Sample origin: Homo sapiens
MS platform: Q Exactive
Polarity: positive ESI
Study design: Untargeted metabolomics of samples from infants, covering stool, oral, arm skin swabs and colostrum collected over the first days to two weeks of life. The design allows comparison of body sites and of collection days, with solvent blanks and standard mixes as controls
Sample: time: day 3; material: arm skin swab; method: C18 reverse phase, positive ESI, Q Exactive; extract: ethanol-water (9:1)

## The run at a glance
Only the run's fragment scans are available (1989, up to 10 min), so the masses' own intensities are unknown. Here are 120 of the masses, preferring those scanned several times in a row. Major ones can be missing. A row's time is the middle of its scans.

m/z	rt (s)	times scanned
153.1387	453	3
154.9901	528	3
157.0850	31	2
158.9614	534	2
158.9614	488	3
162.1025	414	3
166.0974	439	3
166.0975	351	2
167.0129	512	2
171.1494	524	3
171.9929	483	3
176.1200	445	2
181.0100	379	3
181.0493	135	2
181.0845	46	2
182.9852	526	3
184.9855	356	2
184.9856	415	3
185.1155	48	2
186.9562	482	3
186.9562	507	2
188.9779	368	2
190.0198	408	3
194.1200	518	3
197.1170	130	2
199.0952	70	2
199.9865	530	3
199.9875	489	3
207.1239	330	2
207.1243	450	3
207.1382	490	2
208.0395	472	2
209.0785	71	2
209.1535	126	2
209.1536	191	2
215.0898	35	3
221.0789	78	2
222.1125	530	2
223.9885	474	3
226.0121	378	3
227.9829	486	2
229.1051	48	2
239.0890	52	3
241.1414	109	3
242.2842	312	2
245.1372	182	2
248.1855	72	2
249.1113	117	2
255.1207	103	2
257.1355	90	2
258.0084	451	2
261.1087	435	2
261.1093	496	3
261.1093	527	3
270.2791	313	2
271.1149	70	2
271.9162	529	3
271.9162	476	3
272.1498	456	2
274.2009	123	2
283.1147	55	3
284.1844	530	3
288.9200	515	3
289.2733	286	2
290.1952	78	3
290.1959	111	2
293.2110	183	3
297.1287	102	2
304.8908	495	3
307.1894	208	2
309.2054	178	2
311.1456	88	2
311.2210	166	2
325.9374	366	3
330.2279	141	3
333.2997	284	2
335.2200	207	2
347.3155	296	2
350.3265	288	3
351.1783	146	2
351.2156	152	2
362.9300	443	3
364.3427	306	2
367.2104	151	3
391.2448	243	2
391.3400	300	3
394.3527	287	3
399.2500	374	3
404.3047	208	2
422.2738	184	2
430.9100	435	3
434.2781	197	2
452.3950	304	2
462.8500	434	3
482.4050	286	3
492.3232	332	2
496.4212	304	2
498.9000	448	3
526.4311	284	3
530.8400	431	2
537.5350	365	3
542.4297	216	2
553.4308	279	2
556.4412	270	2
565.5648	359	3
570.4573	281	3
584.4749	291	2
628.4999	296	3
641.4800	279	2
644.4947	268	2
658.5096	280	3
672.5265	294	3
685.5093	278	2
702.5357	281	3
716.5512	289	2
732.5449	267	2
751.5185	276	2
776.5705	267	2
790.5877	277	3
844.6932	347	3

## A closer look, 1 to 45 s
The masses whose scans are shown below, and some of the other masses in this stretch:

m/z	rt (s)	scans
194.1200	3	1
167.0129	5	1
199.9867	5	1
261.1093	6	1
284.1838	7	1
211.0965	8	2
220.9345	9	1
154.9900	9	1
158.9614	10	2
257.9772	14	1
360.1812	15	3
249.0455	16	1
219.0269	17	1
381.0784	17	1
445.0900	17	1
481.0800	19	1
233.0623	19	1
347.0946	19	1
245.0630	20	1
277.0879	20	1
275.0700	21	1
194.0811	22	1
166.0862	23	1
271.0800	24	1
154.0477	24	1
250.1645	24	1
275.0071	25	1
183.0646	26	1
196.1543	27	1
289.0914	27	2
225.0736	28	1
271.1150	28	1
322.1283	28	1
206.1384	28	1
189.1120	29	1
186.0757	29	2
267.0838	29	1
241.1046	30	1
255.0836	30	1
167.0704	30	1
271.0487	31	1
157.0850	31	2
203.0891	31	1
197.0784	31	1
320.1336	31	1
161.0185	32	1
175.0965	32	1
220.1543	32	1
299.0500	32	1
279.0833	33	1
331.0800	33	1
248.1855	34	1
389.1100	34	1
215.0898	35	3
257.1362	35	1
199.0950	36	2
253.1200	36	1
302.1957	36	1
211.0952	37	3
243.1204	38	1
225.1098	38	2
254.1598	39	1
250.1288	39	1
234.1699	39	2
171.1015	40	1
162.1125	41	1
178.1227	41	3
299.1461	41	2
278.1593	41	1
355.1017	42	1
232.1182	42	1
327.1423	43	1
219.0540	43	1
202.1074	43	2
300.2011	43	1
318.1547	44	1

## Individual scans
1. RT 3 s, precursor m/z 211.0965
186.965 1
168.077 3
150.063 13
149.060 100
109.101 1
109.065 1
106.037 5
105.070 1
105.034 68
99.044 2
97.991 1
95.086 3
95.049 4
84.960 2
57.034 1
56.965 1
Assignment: [M+H]+ of C11H14O4; a weak lead is 2-(2-Hydroxyethoxy)ethyl benzoate, O=C(OCCOCCO)c1ccccc1 or something close to it. Likely class: Benzene and substituted derivatives.
Structure candidates for C11H14O4 [M+H]+, most likely first: 2-(2-Hydroxyethoxy)ethyl benzoate, O=C(OCCOCCO)c1ccccc1, p=0.44; other, p=0.56
Peak formulas, by exact mass: 105.034: C7H5O+ loss of C4H10O3; 149.060: C9H9O2+ loss of C2H6O2

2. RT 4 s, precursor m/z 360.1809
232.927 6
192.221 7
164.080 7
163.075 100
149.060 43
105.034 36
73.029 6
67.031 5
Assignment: Tentatively Di(propylene glycol) dibenzoate, CC(COCC(C)OC(=O)c1ccccc1)OC(=O)c1ccccc1 (C20H22O5, [M+NH4]+). Likely class: Benzene and substituted derivatives.
Structure candidates for C20H22O5 [M+NH4]+, most likely first: Di(propylene glycol) dibenzoate, CC(COCC(C)OC(=O)c1ccccc1)OC(=O)c1ccccc1, p=0.60; 2-(2-benzoyloxypropoxy)propyl benzoate, CC(COC(=O)c1ccccc1)OCC(C)OC(=O)c1ccccc1, p=0.14; 2-(1-benzoyloxypropan-2-yloxy)propyl benzoate, CC(COC(=O)c1ccccc1)OC(C)COC(=O)c1ccccc1, p=0.06; 3-(3-benzoyloxypropoxy)propyl benzoate, O=C(OCCCOCCCOC(=O)c1ccccc1)c1ccccc1, p=0.04; other, p=0.16
Peak formulas, by exact mass: 73.029: C3H5O2+; 105.034: C7H5O+; 149.060: C9H9O2+; 163.075: C10H11O2+ loss of C10H15NO3

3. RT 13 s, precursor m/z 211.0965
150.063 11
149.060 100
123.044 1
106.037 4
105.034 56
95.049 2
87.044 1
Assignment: [M+H]+ of C11H14O4; a weak lead is 2-(2-Hydroxyethoxy)ethyl benzoate, O=C(OCCOCCO)c1ccccc1 or something close to it. Likely class: Benzene and substituted derivatives.
Structure candidates for C11H14O4 [M+H]+, most likely first: 2-(2-Hydroxyethoxy)ethyl benzoate, O=C(OCCOCCO)c1ccccc1, p=0.44; other, p=0.56
Peak formulas, by exact mass: 105.034: C7H5O+ loss of C4H10O3; 149.060: C9H9O2+ loss of C2H6O2

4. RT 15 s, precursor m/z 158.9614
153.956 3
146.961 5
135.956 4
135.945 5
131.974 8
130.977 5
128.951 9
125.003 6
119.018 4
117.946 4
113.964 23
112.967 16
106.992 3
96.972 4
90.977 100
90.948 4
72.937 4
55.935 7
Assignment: Likely salt cluster ion.

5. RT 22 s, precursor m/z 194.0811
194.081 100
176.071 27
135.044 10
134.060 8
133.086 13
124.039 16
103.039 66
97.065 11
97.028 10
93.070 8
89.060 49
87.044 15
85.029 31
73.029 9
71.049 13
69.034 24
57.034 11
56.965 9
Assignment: Composition C10H12NO3+; not identified further.
Peak formulas, by exact mass: 57.034: C3H5O+ loss of C7H7NO2; 69.034: C4H5O+ loss of C6H7NO2; 71.049: C4H7O+ loss of C6H5NO2; 73.029: C3H5O2+ loss of C7H7NO; 85.029: C4H5O2+ loss of C6H7NO; 87.044: C4H7O2+ loss of C6H5NO; 89.060: C4H9O2+ loss of C6H3NO; 93.070: C7H9+ loss of C3H3NO3; 97.028: C5H5O2+ loss of C5H7NO; 97.065: C6H9O+ loss of C4H3NO2; 103.039: C4H7O3+ loss of C6H5N; 124.039: C6H6NO2+ loss of C4H6O; 134.060: C8H8NO+ loss of C2H4O2; 135.044: C8H7O2+ loss of C2H5NO; 176.071: C10H10NO2+ loss of H2O; 194.081: C10H12NO3+ precursor

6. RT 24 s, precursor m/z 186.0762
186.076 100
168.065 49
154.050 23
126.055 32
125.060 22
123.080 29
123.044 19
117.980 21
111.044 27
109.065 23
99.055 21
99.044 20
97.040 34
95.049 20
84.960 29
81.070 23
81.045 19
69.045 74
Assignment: Composition C8H12NO4+; not identified further.
Peak formulas, by exact mass: 81.070: C6H9+ loss of C2H3NO4; 95.049: C6H7O+ loss of C2H5NO3; 99.044: C5H7O2+ loss of C3H5NO2; 109.065: C7H9O+ loss of CH3NO3; 111.044: C6H7O2+ loss of C2H5NO2; 123.044: C7H7O2+ loss of CH5NO2; 125.060: C7H9O2+ loss of CH3NO2; 126.055: C6H8NO2+ loss of C2H4O2; 154.050: C7H8NO3+ loss of CH4O; 168.065: C8H10NO3+ loss of H2O; 186.076: C8H12NO4+ precursor

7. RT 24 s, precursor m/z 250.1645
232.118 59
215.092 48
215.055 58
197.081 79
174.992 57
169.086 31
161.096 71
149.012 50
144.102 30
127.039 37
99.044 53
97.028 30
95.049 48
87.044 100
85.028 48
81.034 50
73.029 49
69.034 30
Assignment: Composition C11H24NO5+; not identified further. Another ion of the same compound would help confirm this.
Peak formulas, by exact mass: 69.034: C4H5O+; 73.029: C3H5O2+ loss of C8H19NO3; 81.034: C5H5O+; 85.028: C4H5O2+; 87.044: C4H7O2+ loss of C7H17NO3; 95.049: C6H7O+; 97.028: C5H5O2+; 99.044: C5H7O2+; 127.039: C6H7O3+; 144.102: C7H14NO2+ loss of C4H10O3; 161.096: C11H13O+; 169.086: C9H13O3+

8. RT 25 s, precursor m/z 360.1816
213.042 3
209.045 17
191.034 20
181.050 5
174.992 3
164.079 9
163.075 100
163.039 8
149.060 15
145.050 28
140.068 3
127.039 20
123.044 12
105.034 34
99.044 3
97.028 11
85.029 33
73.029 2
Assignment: [M+NH4]+ of C20H22O5; a weak lead is Di(propylene glycol) dibenzoate, CC(COCC(C)OC(=O)c1ccccc1)OC(=O)c1ccccc1 or something close to it. Likely class: Benzene and substituted derivatives. A better scan would help confirm this.
Structure candidates for C20H22O5 [M+NH4]+, most likely first: Di(propylene glycol) dibenzoate, CC(COCC(C)OC(=O)c1ccccc1)OC(=O)c1ccccc1, p=0.26; 2-(2-benzoyloxypropoxy)propyl benzoate, CC(COC(=O)c1ccccc1)OCC(C)OC(=O)c1ccccc1, p=0.13; 2-(1-benzoyloxypropan-2-yloxy)propyl benzoate, CC(COC(=O)c1ccccc1)OC(C)COC(=O)c1ccccc1, p=0.07; 3-(3-benzoyloxypropoxy)propyl benzoate, O=C(OCCCOCCCOC(=O)c1ccccc1)c1ccccc1, p=0.04; other, p=0.50
Peak formulas, by exact mass: 85.029: C4H5O2+; 97.028: C5H5O2+; 105.034: C7H5O+; 123.044: C7H7O2+; 127.039: C6H7O3+; 145.050: C6H9O4+; 149.060: C9H9O2+; 163.039: C9H7O3+ loss of C11H19NO2; 163.075: C10H11O2+ loss of C10H15NO3; 181.050: C9H9O4+ loss of C11H17NO; 191.034: C10H7O4+ loss of C10H19NO; 209.045: C10H9O5+ loss of C10H17N

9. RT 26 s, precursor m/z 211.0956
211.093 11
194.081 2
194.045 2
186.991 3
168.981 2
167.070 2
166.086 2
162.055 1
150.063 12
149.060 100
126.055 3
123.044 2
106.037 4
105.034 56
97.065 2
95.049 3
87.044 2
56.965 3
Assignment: [M+H]+ of C11H14O4; a weak lead is 2-(2-Hydroxyethoxy)ethyl benzoate, O=C(OCCOCCO)c1ccccc1 or something close to it. Likely class: Benzene and substituted derivatives.
Structure candidates for C11H14O4 [M+H]+, most likely first: 2-(2-Hydroxyethoxy)ethyl benzoate, O=C(OCCOCCO)c1ccccc1, p=0.44; other, p=0.56
Peak formulas, by exact mass: 105.034: C7H5O+ loss of C4H10O3; 149.060: C9H9O2+ loss of C2H6O2

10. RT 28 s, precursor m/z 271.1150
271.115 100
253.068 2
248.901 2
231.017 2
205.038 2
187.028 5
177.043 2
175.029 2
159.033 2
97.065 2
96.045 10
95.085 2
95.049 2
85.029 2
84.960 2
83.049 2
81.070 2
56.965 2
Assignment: Composition C11H20NaO6+; not identified further. A better scan would help confirm this.

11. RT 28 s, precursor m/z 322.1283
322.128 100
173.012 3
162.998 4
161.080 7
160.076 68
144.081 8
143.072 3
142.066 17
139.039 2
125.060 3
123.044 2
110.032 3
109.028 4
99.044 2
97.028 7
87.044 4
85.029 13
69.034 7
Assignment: Ion C16H20NO6+, likely [M+H]+ of C16H19NO6; structure open.
Peak formulas, by exact mass: 69.034: C4H5O+; 85.029: C4H5O2+; 87.044: C4H7O2+; 97.028: C5H5O2+; 109.028: C6H5O2+; 125.060: C7H9O2+ loss of C9H11NO4; 142.066: C10H8N+ loss of C6H12O6; 144.081: C10H10N+ loss of C6H10O6; 160.076: C10H10NO+ loss of C6H10O5; 322.128: C16H20NO6+ precursor

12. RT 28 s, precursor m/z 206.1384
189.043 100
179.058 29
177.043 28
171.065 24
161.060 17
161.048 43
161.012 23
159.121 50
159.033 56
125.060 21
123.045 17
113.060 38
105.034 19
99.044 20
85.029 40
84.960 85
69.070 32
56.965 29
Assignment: Tentative composition C9H20NO4+. A better scan would help confirm this. Some main peaks are unassigned, so the spectrum may be mixed.

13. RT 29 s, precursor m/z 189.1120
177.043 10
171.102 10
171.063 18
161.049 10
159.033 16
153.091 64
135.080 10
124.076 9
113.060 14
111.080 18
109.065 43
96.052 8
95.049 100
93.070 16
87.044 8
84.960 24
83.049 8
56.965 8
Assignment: Ion C9H17O4+, likely [M+H]+ of C9H16O4; structure open.
Peak formulas, by exact mass: 83.049: C5H7O+ loss of C4H10O3; 87.044: C4H7O2+ loss of C5H10O2; 93.070: C7H9+; 95.049: C6H7O+; 109.065: C7H9O+; 111.080: C7H11O+ loss of C2H6O3; 113.060: C6H9O2+ loss of C3H8O2; 135.080: C9H11O+ loss of 3 H2O; 153.091: C9H13O2+ loss of 2 H2O; 171.102: C9H15O3+ loss of H2O

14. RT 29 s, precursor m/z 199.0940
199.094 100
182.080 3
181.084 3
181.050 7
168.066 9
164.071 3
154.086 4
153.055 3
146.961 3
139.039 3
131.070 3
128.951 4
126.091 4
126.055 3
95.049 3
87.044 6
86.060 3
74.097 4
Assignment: Tentative composition C8H16NaO4+. A better scan would help confirm this.

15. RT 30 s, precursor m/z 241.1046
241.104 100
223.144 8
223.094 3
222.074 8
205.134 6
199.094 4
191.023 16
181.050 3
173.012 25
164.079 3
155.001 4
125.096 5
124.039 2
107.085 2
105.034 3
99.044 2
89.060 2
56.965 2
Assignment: Composition C10H18NaO5+; not identified further. Another ion of the same compound would help confirm this.

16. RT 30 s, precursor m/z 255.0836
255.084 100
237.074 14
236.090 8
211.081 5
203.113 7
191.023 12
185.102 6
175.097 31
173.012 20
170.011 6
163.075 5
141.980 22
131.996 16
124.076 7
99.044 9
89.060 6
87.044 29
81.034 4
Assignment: Ion C10H16NaO6+, likely [M+Na]+ of C10H16O6; structure open.

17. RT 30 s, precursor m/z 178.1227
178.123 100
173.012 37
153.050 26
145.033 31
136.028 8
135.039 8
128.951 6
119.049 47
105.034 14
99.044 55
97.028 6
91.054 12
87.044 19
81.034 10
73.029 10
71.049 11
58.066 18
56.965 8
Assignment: Tentative composition C11H16NO+.

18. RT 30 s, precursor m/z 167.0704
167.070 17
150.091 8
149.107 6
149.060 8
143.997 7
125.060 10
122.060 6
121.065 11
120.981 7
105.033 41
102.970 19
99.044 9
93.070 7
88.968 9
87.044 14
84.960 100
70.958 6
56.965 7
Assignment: Ion C9H11O3+, likely [M+H]+ of C9H10O3; structure open.

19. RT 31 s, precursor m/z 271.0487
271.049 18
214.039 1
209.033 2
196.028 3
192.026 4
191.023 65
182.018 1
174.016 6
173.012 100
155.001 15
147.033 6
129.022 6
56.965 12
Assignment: Likely metal adduct ion.

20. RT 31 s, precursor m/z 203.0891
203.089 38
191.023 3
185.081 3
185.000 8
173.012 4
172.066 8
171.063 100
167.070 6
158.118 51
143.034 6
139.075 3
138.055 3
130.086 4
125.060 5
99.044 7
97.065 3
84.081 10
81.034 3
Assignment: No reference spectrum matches. No formula scored well. Mass differences fit CH4O to 171.063. Fragments with one fitting formula: 84.081 C5H10N+.

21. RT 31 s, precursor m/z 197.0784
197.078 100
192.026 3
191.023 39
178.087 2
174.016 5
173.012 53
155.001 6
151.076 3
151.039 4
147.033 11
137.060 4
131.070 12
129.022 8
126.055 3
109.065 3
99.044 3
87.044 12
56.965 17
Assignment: Tentative composition C8H14NaO4+. A better scan would help confirm this.

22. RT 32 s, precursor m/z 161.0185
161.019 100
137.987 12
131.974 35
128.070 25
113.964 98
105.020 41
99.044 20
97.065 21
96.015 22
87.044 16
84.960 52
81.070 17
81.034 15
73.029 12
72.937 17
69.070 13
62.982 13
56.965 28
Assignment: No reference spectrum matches. No formula scored well.

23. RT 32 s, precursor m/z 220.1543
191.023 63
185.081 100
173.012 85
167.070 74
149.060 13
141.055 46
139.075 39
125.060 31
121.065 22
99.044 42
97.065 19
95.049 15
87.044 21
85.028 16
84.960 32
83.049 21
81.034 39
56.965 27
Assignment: Tentative composition C10H22NO4+. A better scan would help confirm this. Some main peaks are unassigned, so the spectrum may be mixed.

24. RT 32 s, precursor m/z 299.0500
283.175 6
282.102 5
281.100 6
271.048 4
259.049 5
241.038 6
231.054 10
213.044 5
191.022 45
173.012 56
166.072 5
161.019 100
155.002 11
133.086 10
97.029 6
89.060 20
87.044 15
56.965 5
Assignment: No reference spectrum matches. No formula scored well. Fragments with one fitting formula: 97.029 C5H5O2+, 89.060 C4H9O2+, 87.044 C4H7O2+. Often a marker: 89.060 (polyethylene glycol unit); isomers are possible.

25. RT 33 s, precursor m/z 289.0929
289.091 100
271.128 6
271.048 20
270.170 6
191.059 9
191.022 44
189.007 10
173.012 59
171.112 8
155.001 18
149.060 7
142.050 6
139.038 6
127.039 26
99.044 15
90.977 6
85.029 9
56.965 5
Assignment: Tentative composition C12H17O8+. A better scan would help confirm this.

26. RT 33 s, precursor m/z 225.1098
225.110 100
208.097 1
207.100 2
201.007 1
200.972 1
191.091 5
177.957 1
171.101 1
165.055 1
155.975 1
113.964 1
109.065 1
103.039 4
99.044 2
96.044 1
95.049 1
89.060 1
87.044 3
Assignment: Ion C10H18NaO4+, likely [M+Na]+ of C10H18O4; structure open.
Peak formulas, by exact mass: 87.044: C4H7O2+ loss of C6H11NaO2; 89.060: C4H9O2+ loss of C6H9NaO2; 95.049: C6H7O+; 99.044: C5H7O2+ loss of C5H11NaO2; 103.039: C4H7O3+ loss of C6H11NaO; 109.065: C7H9O+; 171.101: C9H15O3+ loss of CH3NaO; 207.100: C10H16NaO3+ loss of H2O; 225.110: C10H18NaO4+ precursor

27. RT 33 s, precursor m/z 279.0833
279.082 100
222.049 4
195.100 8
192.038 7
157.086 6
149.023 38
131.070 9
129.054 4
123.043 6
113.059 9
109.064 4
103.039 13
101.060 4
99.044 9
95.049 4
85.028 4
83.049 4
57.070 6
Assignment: Tentative composition C12H16NaO6+.
Peak formulas, by exact mass: 57.070: C4H9+; 83.049: C5H7O+ loss of C7H9NaO5; 85.028: C4H5O2+ loss of C8H11NaO4; 95.049: C6H7O+ loss of C6H9NaO5; 99.044: C5H7O2+ loss of C7H9NaO4; 101.060: C5H9O2+ loss of C7H7NaO4; 103.039: C4H7O3+ loss of C8H9NaO3; 109.064: C7H9O+ loss of C5H7NaO5; 113.059: C6H9O2+ loss of C6H7NaO4; 123.043: C7H7O2+ loss of C5H9NaO4; 129.054: C6H9O3+ loss of C6H7NaO3; 131.070: C6H11O3+ loss of C6H5NaO3; 149.023: C8H5O3+; 157.086: C8H13O3+ loss of C4H3NaO3; 192.038: C8H9NaO4+•; 195.100: C9H16NaO3+ loss of C3O3; 279.082: C12H16NaO6+ precursor

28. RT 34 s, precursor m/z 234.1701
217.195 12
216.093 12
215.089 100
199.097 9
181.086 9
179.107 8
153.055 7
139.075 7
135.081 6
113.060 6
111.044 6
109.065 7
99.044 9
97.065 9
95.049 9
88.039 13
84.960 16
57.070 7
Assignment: Ion C11H24NO4+, likely [M+NH4]+ of C11H20O4; structure open.

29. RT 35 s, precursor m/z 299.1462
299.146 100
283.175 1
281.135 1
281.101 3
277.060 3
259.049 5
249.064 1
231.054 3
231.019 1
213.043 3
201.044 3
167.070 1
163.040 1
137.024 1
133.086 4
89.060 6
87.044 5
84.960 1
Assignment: Ion C13H24NaO6+, likely [M+Na]+ of C13H24O6; structure open.

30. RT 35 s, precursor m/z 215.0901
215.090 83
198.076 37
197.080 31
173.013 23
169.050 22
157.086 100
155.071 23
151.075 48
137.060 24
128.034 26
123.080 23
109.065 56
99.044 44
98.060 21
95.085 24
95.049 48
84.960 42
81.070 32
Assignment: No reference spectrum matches. No formula scored well. Mass differences fit H2O to 197.080. Fragments with one fitting formula: 157.086 C8H13O3+, 155.071 C8H11O3+, 109.065 C7H9O+, 98.060 C5H8NO+, 95.085 C7H11+, 95.049 C6H7O+, 81.070 C6H9+.

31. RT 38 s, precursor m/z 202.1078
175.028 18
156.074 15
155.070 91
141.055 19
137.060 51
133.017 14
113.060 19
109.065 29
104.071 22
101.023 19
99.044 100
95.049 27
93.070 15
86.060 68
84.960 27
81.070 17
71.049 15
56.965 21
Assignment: Likely 4-(4-oxopentanoylamino)butanoic acid, CC(=O)CCC(=O)NCCCC(=O)O (C9H15NO4, [M+H]+).
Structure candidates for C9H15NO4 [M+H]+, most likely first: 4-(4-oxopentanoylamino)butanoic acid, CC(=O)CCC(=O)NCCCC(=O)O, p=0.71; other, p=0.29
Peak formulas, by exact mass: 71.049: C4H7O+ (*CCC(C)=O); 81.070: C6H9+ loss of C3H7NO4; 86.060: C4H8NO+ loss of C5H8O3; 93.070: C7H9+ loss of C2H7NO4; 95.049: C6H7O+ loss of C3H9NO3; 99.044: C5H7O2+ (*C(=O)CCC(C)=O); 101.023: C4H5O3+ loss of C5H11NO; 104.071: C4H10NO2+ (*NCCCC(=O)O); 109.065: C7H9O+ loss of C2H7NO3; 113.060: C6H9O2+ loss of C3H7NO2; 137.060: C8H9O2+; 141.055: C7H9O3+ loss of C2H7NO; 155.070: C8H11O3+ loss of CH5NO

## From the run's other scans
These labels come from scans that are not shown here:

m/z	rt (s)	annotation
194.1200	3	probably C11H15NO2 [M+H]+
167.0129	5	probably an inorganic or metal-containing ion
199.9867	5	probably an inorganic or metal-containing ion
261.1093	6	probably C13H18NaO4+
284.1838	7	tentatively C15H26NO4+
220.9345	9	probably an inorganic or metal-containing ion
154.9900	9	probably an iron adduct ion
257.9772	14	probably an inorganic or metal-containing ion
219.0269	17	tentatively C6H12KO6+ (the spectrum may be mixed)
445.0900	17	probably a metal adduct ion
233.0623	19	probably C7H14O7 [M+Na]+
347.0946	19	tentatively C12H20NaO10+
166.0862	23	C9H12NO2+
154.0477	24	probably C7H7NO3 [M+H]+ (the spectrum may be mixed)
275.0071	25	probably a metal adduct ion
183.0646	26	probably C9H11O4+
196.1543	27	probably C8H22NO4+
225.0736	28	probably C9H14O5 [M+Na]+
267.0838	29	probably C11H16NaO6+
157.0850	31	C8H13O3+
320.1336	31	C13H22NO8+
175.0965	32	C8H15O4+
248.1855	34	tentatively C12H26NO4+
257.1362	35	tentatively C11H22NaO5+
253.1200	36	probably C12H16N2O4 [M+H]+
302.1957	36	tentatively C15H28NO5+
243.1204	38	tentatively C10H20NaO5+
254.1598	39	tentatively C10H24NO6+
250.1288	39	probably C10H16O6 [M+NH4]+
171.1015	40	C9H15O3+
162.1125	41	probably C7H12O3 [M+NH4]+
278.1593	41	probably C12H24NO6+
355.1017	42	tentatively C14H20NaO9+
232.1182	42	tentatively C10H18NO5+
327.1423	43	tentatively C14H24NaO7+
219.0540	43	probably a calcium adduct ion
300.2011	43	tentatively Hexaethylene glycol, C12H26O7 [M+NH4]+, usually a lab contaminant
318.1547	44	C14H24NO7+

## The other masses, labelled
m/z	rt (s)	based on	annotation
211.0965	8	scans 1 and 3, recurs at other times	tentatively 2-(2-Hydroxyethoxy)ethyl benzoate or an isomer, C11H14O4 [M+H]+, usually a lab contaminant (perhaps background, or a peak's tail)
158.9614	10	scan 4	probably a salt cluster ion
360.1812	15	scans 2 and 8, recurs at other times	tentatively Di(propylene glycol) dibenzoate, C20H22O5 [M+NH4]+, usually a lab contaminant (perhaps background, or a peak's tail)
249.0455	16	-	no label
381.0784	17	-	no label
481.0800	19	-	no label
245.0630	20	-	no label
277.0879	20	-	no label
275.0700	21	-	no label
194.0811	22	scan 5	C10H12NO3+
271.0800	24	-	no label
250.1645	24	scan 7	probably C11H24NO5+
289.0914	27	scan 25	tentatively C12H17O8+
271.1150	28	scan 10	probably C11H20NaO6+
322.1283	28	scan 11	probably C16H19NO6 [M+H]+
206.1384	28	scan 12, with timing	probably [M+NH4]+ of the molecule that gives 189.1120 (C9H16O4)
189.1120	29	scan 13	probably C9H16O4 [M+H]+
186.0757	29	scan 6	C8H12NO4+
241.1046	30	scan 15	probably C10H18NaO5+
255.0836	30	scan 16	probably C10H16O6 [M+Na]+
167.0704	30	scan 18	probably C9H10O3 [M+H]+
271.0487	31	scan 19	probably a metal adduct ion
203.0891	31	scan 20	no label
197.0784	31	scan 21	tentatively C8H14NaO4+
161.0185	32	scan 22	no label
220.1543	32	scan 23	tentatively C10H22NO4+ (the spectrum may be mixed)
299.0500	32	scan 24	no label
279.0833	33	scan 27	tentatively C12H16NaO6+
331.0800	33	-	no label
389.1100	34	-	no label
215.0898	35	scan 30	no label
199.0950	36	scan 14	tentatively C8H16NaO4+
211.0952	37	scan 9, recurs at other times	tentatively 2-(2-Hydroxyethoxy)ethyl benzoate or an isomer, C11H14O4 [M+H]+, usually a lab contaminant (perhaps background, or a peak's tail)
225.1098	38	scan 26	probably C10H18O4 [M+Na]+
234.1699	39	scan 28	probably C11H20O4 [M+NH4]+
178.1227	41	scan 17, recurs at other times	tentatively C11H16NO+ (perhaps background, or a peak's tail)
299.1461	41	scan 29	probably C13H24O6 [M+Na]+
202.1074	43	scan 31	likely 4-(4-oxopentanoylamino)butanoic acid, C9H15NO4 [M+H]+

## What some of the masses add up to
- At 29 s, 2 masses probably come from one molecule, C9H16O4: 189.1120 [M+H]+ and 206.1384 [M+NH4]+.